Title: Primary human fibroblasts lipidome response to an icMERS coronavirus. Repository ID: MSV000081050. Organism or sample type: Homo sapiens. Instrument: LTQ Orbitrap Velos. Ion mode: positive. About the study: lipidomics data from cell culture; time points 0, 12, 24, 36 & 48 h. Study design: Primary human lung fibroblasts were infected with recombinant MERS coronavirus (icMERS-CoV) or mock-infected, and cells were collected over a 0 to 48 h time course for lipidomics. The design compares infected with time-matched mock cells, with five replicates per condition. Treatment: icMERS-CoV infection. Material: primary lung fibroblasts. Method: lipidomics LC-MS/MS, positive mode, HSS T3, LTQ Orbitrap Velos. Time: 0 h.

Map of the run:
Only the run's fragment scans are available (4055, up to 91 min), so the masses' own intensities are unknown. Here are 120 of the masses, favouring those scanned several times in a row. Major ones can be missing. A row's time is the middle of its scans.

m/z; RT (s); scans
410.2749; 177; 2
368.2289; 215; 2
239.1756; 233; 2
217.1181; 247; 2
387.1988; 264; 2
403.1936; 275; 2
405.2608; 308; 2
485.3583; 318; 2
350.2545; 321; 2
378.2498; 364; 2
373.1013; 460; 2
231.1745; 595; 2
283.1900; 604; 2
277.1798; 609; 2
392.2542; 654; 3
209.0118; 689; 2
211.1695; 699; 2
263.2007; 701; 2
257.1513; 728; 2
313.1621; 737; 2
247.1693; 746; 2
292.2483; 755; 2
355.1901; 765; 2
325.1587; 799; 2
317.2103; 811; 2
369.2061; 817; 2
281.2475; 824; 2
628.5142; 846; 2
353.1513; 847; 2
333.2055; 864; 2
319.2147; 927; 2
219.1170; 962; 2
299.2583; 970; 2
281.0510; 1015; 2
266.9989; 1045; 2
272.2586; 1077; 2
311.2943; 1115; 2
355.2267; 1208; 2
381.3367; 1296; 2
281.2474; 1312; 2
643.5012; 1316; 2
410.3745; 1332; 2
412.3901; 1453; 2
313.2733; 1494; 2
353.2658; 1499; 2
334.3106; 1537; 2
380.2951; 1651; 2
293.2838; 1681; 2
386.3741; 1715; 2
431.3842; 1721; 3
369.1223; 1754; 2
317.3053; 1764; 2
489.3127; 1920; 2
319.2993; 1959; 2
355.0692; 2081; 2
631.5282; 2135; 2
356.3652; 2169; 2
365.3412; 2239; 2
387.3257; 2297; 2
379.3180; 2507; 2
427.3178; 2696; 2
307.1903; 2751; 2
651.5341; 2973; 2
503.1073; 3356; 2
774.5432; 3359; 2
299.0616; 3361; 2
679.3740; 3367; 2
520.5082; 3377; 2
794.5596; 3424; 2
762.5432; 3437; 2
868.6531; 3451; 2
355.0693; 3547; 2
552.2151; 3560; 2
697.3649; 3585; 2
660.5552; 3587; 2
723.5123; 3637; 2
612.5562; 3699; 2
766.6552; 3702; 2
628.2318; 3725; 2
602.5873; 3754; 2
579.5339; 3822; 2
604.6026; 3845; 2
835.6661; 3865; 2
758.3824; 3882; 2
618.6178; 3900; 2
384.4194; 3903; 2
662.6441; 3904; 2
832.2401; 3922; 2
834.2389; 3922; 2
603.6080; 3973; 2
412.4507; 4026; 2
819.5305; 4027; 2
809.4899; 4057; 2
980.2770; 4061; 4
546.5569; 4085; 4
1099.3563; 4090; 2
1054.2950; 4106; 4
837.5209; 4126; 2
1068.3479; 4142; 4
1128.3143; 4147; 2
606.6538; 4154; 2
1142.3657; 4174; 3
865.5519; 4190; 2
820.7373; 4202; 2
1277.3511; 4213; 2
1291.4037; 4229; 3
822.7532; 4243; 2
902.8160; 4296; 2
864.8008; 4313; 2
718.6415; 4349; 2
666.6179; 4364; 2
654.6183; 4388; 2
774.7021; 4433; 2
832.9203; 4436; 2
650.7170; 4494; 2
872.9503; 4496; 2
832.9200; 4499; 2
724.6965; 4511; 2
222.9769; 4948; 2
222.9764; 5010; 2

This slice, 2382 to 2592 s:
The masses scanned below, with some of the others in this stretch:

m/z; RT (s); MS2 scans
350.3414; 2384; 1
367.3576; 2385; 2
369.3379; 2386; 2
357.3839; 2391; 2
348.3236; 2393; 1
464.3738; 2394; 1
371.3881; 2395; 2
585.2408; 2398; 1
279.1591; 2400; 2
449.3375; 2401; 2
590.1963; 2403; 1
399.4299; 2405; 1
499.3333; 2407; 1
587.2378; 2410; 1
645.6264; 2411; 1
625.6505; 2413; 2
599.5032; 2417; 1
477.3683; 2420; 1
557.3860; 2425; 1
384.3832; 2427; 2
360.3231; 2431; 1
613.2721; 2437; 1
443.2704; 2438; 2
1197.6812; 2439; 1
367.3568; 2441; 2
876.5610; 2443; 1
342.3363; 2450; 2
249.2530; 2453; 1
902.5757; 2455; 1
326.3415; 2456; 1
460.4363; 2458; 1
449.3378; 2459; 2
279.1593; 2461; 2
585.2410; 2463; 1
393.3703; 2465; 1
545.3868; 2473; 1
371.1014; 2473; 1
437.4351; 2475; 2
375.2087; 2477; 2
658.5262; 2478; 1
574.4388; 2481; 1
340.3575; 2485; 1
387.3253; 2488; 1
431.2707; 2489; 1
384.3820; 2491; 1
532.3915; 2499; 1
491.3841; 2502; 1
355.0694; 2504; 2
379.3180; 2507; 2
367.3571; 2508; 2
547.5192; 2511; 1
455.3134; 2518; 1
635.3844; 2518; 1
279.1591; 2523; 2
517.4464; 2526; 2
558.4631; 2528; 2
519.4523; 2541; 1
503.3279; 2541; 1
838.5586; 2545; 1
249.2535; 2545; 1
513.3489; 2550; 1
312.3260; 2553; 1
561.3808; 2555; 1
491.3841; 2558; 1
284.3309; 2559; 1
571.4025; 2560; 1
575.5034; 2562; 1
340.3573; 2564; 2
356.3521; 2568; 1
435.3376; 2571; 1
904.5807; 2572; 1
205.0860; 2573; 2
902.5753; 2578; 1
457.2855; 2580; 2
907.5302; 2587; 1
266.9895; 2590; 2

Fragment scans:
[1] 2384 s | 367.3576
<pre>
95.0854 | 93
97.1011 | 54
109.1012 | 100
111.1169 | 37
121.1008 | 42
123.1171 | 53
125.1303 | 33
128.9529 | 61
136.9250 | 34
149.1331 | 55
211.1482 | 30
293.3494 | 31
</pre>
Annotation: Tentatively the lipid FA 24:1 (C24H46O2, [M+H]+). Estimated probability 0.66.
Assigned peaks: 149.1331 C11H17+; 123.1171 C9H15+; 121.1008 C9H13+; 111.1169 C8H15+; 109.1012 C8H13+; 97.1011 C7H13+; 95.0854 C7H11+

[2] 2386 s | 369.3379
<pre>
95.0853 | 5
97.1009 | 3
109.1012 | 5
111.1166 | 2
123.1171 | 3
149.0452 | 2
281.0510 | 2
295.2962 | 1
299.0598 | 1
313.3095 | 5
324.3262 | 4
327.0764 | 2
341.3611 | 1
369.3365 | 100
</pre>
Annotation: By mass alone: 123.1171 C9H15+, 111.1166 C8H15+, 109.1012 C8H13+, 97.1009 C7H13+, 95.0853 C7H11+. No formula scored well. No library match.

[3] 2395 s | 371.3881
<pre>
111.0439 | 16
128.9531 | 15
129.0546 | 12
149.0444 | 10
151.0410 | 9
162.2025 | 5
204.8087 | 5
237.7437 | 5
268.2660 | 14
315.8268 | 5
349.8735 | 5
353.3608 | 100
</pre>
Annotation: By mass alone: 149.0444 C5H9O5+, 129.0546 C6H9O3+, 111.0439 C6H7O2+. No formula scored well. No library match.

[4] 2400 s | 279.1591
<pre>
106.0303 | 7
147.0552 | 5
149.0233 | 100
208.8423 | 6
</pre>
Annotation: Likely formula C16H22O4 ([M+H]+, ion C16H23O4+). Estimated probability 0.79.
Assigned peaks: 149.0233 C8H5O3+

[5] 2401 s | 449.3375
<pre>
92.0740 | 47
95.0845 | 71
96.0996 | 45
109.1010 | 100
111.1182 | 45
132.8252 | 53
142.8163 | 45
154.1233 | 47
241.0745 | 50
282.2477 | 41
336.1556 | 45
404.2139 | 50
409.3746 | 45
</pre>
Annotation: Ion formula probably C26H45N2O4+. A better scan would help confirm this.

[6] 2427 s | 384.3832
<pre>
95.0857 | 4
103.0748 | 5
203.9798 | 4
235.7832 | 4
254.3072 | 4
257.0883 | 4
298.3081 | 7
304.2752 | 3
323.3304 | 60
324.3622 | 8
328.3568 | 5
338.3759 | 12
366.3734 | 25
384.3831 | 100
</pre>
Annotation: Ion formula probably C24H50NO2+. A better scan would help confirm this. Estimated probability 0.88.
Assigned peaks: 384.3831 C24H50NO2+ (precursor); 366.3734 C24H48NO+ (loss of H2O); 328.3568 C21H46NO+ (loss of C3H4O); 324.3622 C22H46N+ (loss of C2H4O2); 323.3304 C22H43O+ (loss of C2H7NO); 103.0748 C5H11O2+; 95.0857 C7H11+

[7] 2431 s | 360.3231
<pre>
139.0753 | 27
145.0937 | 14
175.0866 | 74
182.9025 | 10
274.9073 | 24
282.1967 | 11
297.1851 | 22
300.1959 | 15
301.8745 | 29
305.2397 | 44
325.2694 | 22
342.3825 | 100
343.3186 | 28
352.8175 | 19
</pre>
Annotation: Ion formula probably C22H43NNaO+. Another ion of the same compound would help confirm this.

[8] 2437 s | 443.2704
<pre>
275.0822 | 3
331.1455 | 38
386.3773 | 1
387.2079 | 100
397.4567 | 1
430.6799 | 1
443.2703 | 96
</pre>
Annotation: Ion formula probably C27H40O3P+. Estimated probability 0.67. Class: Benzene and substituted derivatives.
Assigned peaks: 443.2703 C27H40O3P+ (precursor); 387.2079 C23H32O3P+ (loss of C4H8); 331.1455 C19H24O3P+

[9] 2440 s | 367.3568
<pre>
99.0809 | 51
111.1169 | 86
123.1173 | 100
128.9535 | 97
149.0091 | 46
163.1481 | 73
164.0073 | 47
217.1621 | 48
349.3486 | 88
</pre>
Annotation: Composition C24H47O2+; not identified further.

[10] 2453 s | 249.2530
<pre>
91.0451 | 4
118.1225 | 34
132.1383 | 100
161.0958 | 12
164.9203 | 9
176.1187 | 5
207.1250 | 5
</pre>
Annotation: By mass alone: 132.1383 C7H18NO+, 118.1225 C6H16NO+. No formula scored well. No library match.

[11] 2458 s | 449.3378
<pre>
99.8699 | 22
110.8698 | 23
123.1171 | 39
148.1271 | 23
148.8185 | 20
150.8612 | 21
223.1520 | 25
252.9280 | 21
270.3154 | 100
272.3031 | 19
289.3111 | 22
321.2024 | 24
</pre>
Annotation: Ion formula probably C26H45N2O4+. A better scan would help confirm this.

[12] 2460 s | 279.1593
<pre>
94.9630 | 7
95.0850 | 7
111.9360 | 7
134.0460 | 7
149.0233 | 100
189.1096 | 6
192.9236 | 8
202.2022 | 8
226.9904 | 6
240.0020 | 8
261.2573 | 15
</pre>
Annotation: Likely formula C16H22O4 ([M+H]+, ion C16H23O4+). Estimated probability 0.88.
Assigned peaks: 149.0233 C8H5O3+; 95.0850 C7H11+

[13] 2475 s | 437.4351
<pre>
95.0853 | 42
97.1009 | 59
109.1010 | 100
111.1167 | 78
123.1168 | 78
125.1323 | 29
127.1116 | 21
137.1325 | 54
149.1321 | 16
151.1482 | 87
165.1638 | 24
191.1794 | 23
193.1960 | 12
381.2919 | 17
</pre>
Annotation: Likely formula C29H56O2 ([M+H]+, ion C29H57O2+). Estimated probability 0.86.
Assigned peaks: 191.1794 C14H23+; 165.1638 C12H21+; 151.1482 C11H19+; 149.1321 C11H17+; 137.1325 C10H17+; 127.1116 C8H15O+; 125.1323 C9H17+; 123.1168 C9H15+; 111.1167 C8H15+; 109.1010 C8H13+; 97.1009 C7H13+; 95.0853 C7H11+

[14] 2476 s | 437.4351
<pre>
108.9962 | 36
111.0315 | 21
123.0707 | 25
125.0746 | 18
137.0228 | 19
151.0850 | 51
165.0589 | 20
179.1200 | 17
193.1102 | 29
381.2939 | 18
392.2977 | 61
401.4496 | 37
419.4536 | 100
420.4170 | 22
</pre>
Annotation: Composition C29H57O2+; not identified further. A better scan would help confirm this. Much of the strong signal is not assigned to this ion.

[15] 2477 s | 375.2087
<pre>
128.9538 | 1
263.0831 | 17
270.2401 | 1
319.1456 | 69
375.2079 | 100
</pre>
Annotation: Ion formula probably C22H32O3P+. Estimated probability 0.64. Class: Benzene and substituted derivatives.
Assigned peaks: 375.2079 C22H32O3P+ (precursor); 319.1456 C18H24O3P+ (loss of C4H8); 263.0831 C14H16O3P+
Chance of each structure for C22H31O3P [M+H]+: bis(2-tert-butyl-4-methylphenyl) hydrogen phosphite, Cc1ccc(OP(O)Oc2ccc(C)cc2C(C)(C)C)c(C(C)(C)C)c1, p=0.07; bis(4-tert-butyl-2-methylphenyl) hydrogen phosphite, Cc1cc(C(C)(C)C)ccc1OP(O)Oc1ccc(C(C)(C)C)cc1C, p=0.05; other, p=0.88

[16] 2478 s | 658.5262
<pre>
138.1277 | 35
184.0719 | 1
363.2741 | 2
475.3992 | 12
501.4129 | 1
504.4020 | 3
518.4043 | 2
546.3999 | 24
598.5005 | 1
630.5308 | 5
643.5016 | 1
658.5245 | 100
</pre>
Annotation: Neutral losses: CO to 630.5308. Tentative formulas, best first: C37H72NO8+ 0.51. The first would be C37H71NO8 as [M+H]+. If C37H72NO8+: fragments: 630.5308 C36H72NO7+, 546.3999 C29H56NO8+, 518.4043 C28H56NO7+, 475.3992 C27H55O6+, 363.2741 C19H39O6+, 138.1277 C9H16N+. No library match.

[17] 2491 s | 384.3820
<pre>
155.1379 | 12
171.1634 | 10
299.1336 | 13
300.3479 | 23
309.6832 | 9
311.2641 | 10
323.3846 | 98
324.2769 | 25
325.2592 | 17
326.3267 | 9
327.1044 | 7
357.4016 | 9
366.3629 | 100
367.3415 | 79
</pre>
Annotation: Ion formula probably C24H50NO2+. A better scan would help confirm this. Much of the strong signal is not assigned to this ion.

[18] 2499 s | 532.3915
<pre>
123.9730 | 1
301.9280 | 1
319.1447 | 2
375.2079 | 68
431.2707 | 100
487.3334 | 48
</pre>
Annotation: Neutral losses: C2H7N to 487.3334. Tentative formulas, best first: C32H55NO3P+ 0.22. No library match.

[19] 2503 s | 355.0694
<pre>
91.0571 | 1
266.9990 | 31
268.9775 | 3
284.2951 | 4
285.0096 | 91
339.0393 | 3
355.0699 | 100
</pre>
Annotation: Likely siloxane background ion. Estimated probability 0.95.

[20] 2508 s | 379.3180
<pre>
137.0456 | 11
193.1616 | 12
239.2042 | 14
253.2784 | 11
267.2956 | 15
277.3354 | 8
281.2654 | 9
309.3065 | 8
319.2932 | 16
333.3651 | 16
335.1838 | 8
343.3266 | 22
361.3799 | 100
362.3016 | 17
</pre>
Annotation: By mass alone: 137.0456 C5H5N4O+. No formula scored well. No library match.

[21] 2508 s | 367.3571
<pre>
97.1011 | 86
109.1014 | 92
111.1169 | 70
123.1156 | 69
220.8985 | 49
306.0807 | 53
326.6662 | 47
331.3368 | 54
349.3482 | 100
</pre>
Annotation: Composition C24H47O2+; not identified further.

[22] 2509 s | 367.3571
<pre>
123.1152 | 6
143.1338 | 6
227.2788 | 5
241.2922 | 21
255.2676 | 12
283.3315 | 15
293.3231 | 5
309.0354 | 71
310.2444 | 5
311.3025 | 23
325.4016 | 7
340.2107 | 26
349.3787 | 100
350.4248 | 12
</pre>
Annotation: Ion formula probably C24H47O2+. Much of the strong signal is not assigned to this ion.

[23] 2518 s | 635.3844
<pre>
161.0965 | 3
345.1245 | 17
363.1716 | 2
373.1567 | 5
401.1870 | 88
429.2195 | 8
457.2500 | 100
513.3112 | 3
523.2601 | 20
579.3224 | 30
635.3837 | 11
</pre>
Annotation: Neutral losses: C4H8 to 579.3224. Tentative formulas, best first: C39H56O5P+ 0.23. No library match.

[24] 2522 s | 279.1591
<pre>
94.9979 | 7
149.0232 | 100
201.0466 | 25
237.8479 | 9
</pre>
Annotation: Likely formula C16H22O4 ([M+H]+, ion C16H23O4+). Estimated probability 0.78.
Assigned peaks: 149.0232 C8H5O3+

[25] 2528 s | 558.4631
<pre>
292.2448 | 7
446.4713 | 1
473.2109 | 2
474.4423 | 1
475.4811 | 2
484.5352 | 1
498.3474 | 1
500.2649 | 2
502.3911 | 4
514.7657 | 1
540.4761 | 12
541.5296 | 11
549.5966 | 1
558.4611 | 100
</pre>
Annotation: Composition C34H60N3O3+; not identified further. A better scan would help confirm this.

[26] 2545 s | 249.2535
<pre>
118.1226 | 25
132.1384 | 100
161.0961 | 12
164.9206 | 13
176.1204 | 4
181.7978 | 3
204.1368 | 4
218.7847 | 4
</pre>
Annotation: By mass alone: 132.1384 C7H18NO+, 118.1226 C6H16NO+. No formula scored well. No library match.

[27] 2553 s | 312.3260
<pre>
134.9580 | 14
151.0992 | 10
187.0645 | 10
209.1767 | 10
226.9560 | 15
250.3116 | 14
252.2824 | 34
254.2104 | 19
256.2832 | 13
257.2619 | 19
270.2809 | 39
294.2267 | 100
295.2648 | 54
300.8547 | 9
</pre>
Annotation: Ion formula probably C20H42NO+. A better scan would help confirm this. Much of the strong signal is not assigned to this ion.

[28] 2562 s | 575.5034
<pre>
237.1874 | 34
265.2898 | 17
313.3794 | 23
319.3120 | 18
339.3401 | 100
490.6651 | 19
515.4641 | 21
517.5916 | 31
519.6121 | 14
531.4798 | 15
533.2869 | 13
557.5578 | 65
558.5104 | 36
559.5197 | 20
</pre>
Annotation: Ion formula probably C37H67O4+. A better scan would help confirm this. Much of the strong signal is not assigned to this ion.

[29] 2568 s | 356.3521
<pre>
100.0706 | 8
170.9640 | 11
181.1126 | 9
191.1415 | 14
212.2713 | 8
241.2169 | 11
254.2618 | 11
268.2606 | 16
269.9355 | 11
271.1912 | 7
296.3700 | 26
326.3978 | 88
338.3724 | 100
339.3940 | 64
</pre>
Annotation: Ion formula probably C22H46NO2+.

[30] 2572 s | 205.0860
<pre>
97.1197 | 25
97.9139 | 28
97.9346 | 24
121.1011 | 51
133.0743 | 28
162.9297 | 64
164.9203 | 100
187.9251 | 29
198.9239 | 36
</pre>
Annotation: Likely inorganic or metal-containing ion. A better scan would help confirm this. Estimated probability 0.78.

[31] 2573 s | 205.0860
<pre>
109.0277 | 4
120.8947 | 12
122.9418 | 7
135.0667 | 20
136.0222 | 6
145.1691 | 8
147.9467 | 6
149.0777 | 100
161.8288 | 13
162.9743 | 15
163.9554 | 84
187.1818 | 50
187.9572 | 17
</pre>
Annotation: Likely inorganic or metal-containing ion. A better scan would help confirm this. Estimated probability 0.75.

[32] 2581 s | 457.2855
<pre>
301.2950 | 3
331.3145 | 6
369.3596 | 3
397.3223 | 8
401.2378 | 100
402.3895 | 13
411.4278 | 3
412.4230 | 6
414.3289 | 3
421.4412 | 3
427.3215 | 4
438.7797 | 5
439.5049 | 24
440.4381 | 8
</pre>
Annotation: Ion formula probably C28H42O3P+. A better scan would help confirm this.

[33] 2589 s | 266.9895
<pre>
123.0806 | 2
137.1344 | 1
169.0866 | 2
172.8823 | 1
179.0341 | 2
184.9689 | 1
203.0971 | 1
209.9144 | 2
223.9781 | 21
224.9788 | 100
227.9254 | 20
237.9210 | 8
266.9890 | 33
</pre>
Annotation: Likely inorganic or metal-containing ion. Estimated probability 0.80.

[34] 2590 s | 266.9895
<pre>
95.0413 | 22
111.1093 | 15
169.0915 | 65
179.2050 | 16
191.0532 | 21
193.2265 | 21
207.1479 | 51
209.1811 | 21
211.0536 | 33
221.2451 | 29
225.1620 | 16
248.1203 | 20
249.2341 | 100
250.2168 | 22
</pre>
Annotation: Likely inorganic or metal-containing ion. A better scan would help confirm this. Estimated probability 0.78.

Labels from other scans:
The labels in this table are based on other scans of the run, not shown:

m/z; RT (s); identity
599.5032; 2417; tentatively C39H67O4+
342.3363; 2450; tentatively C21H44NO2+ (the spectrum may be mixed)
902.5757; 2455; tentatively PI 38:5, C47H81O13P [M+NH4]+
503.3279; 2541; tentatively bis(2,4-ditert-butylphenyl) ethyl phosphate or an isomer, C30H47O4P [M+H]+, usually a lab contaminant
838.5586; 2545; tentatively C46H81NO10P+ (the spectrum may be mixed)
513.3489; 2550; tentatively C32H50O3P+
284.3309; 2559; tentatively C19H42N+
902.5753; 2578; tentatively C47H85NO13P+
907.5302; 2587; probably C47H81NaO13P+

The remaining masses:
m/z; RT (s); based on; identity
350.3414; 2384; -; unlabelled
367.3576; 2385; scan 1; tentatively FA 24:1, C24H46O2 [M+H]+
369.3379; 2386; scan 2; unlabelled
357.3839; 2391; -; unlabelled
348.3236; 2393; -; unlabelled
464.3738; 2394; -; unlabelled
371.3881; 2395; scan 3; unlabelled
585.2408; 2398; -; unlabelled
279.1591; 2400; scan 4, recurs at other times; probably C16H22O4 [M+H]+ (perhaps background, or a peak's tail)
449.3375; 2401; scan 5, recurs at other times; tentatively C26H45N2O4+ (perhaps background, or a peak's tail)
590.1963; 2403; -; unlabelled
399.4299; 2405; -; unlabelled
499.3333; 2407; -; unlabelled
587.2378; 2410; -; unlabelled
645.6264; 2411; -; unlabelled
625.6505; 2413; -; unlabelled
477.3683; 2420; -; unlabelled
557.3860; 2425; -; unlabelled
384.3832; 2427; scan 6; tentatively C24H50NO2+
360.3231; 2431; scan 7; tentatively C22H43NNaO+
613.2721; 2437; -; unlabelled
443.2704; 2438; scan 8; tentatively C27H40O3P+
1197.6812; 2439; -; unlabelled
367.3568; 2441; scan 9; probably C24H47O2+
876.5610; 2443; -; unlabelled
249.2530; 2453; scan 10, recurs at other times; unlabelled (perhaps background, or a peak's tail)
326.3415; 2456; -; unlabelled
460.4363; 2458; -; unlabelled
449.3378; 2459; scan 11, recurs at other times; tentatively C26H45N2O4+ (perhaps background, or a peak's tail)
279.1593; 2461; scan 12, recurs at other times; probably C16H22O4 [M+H]+ (perhaps background, or a peak's tail)
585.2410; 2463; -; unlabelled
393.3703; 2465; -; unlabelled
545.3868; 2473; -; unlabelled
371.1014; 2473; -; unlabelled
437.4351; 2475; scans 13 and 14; probably C29H56O2 [M+H]+
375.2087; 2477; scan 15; tentatively C22H32O3P+
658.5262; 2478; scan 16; unlabelled
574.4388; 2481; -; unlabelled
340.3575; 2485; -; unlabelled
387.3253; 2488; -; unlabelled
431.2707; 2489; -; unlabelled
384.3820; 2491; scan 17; tentatively C24H50NO2+ (the spectrum may be mixed)
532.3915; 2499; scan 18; unlabelled
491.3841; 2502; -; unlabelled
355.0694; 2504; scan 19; probably a siloxane background ion
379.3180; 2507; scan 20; unlabelled
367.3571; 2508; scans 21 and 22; probably C24H47O2+
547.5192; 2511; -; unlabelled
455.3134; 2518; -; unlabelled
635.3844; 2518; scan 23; unlabelled
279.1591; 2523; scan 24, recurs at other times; probably C16H22O4 [M+H]+ (perhaps background, or a peak's tail)
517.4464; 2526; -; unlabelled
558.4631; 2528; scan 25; probably C34H60N3O3+
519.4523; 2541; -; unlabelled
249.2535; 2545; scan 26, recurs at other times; unlabelled (perhaps background, or a peak's tail)
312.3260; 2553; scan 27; tentatively C20H42NO+ (the spectrum may be mixed)
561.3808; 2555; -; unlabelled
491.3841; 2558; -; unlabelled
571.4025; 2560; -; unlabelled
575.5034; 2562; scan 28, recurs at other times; tentatively C37H67O4+ (the spectrum may be mixed) (perhaps background, or a peak's tail)
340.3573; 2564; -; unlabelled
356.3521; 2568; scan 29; tentatively C22H46NO2+
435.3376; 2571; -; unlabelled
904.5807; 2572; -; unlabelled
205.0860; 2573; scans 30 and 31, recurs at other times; probably an inorganic or metal-containing ion (perhaps background, or a peak's tail)
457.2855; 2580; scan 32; tentatively C28H42O3P+
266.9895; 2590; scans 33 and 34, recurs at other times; probably an inorganic or metal-containing ion (perhaps background, or a peak's tail)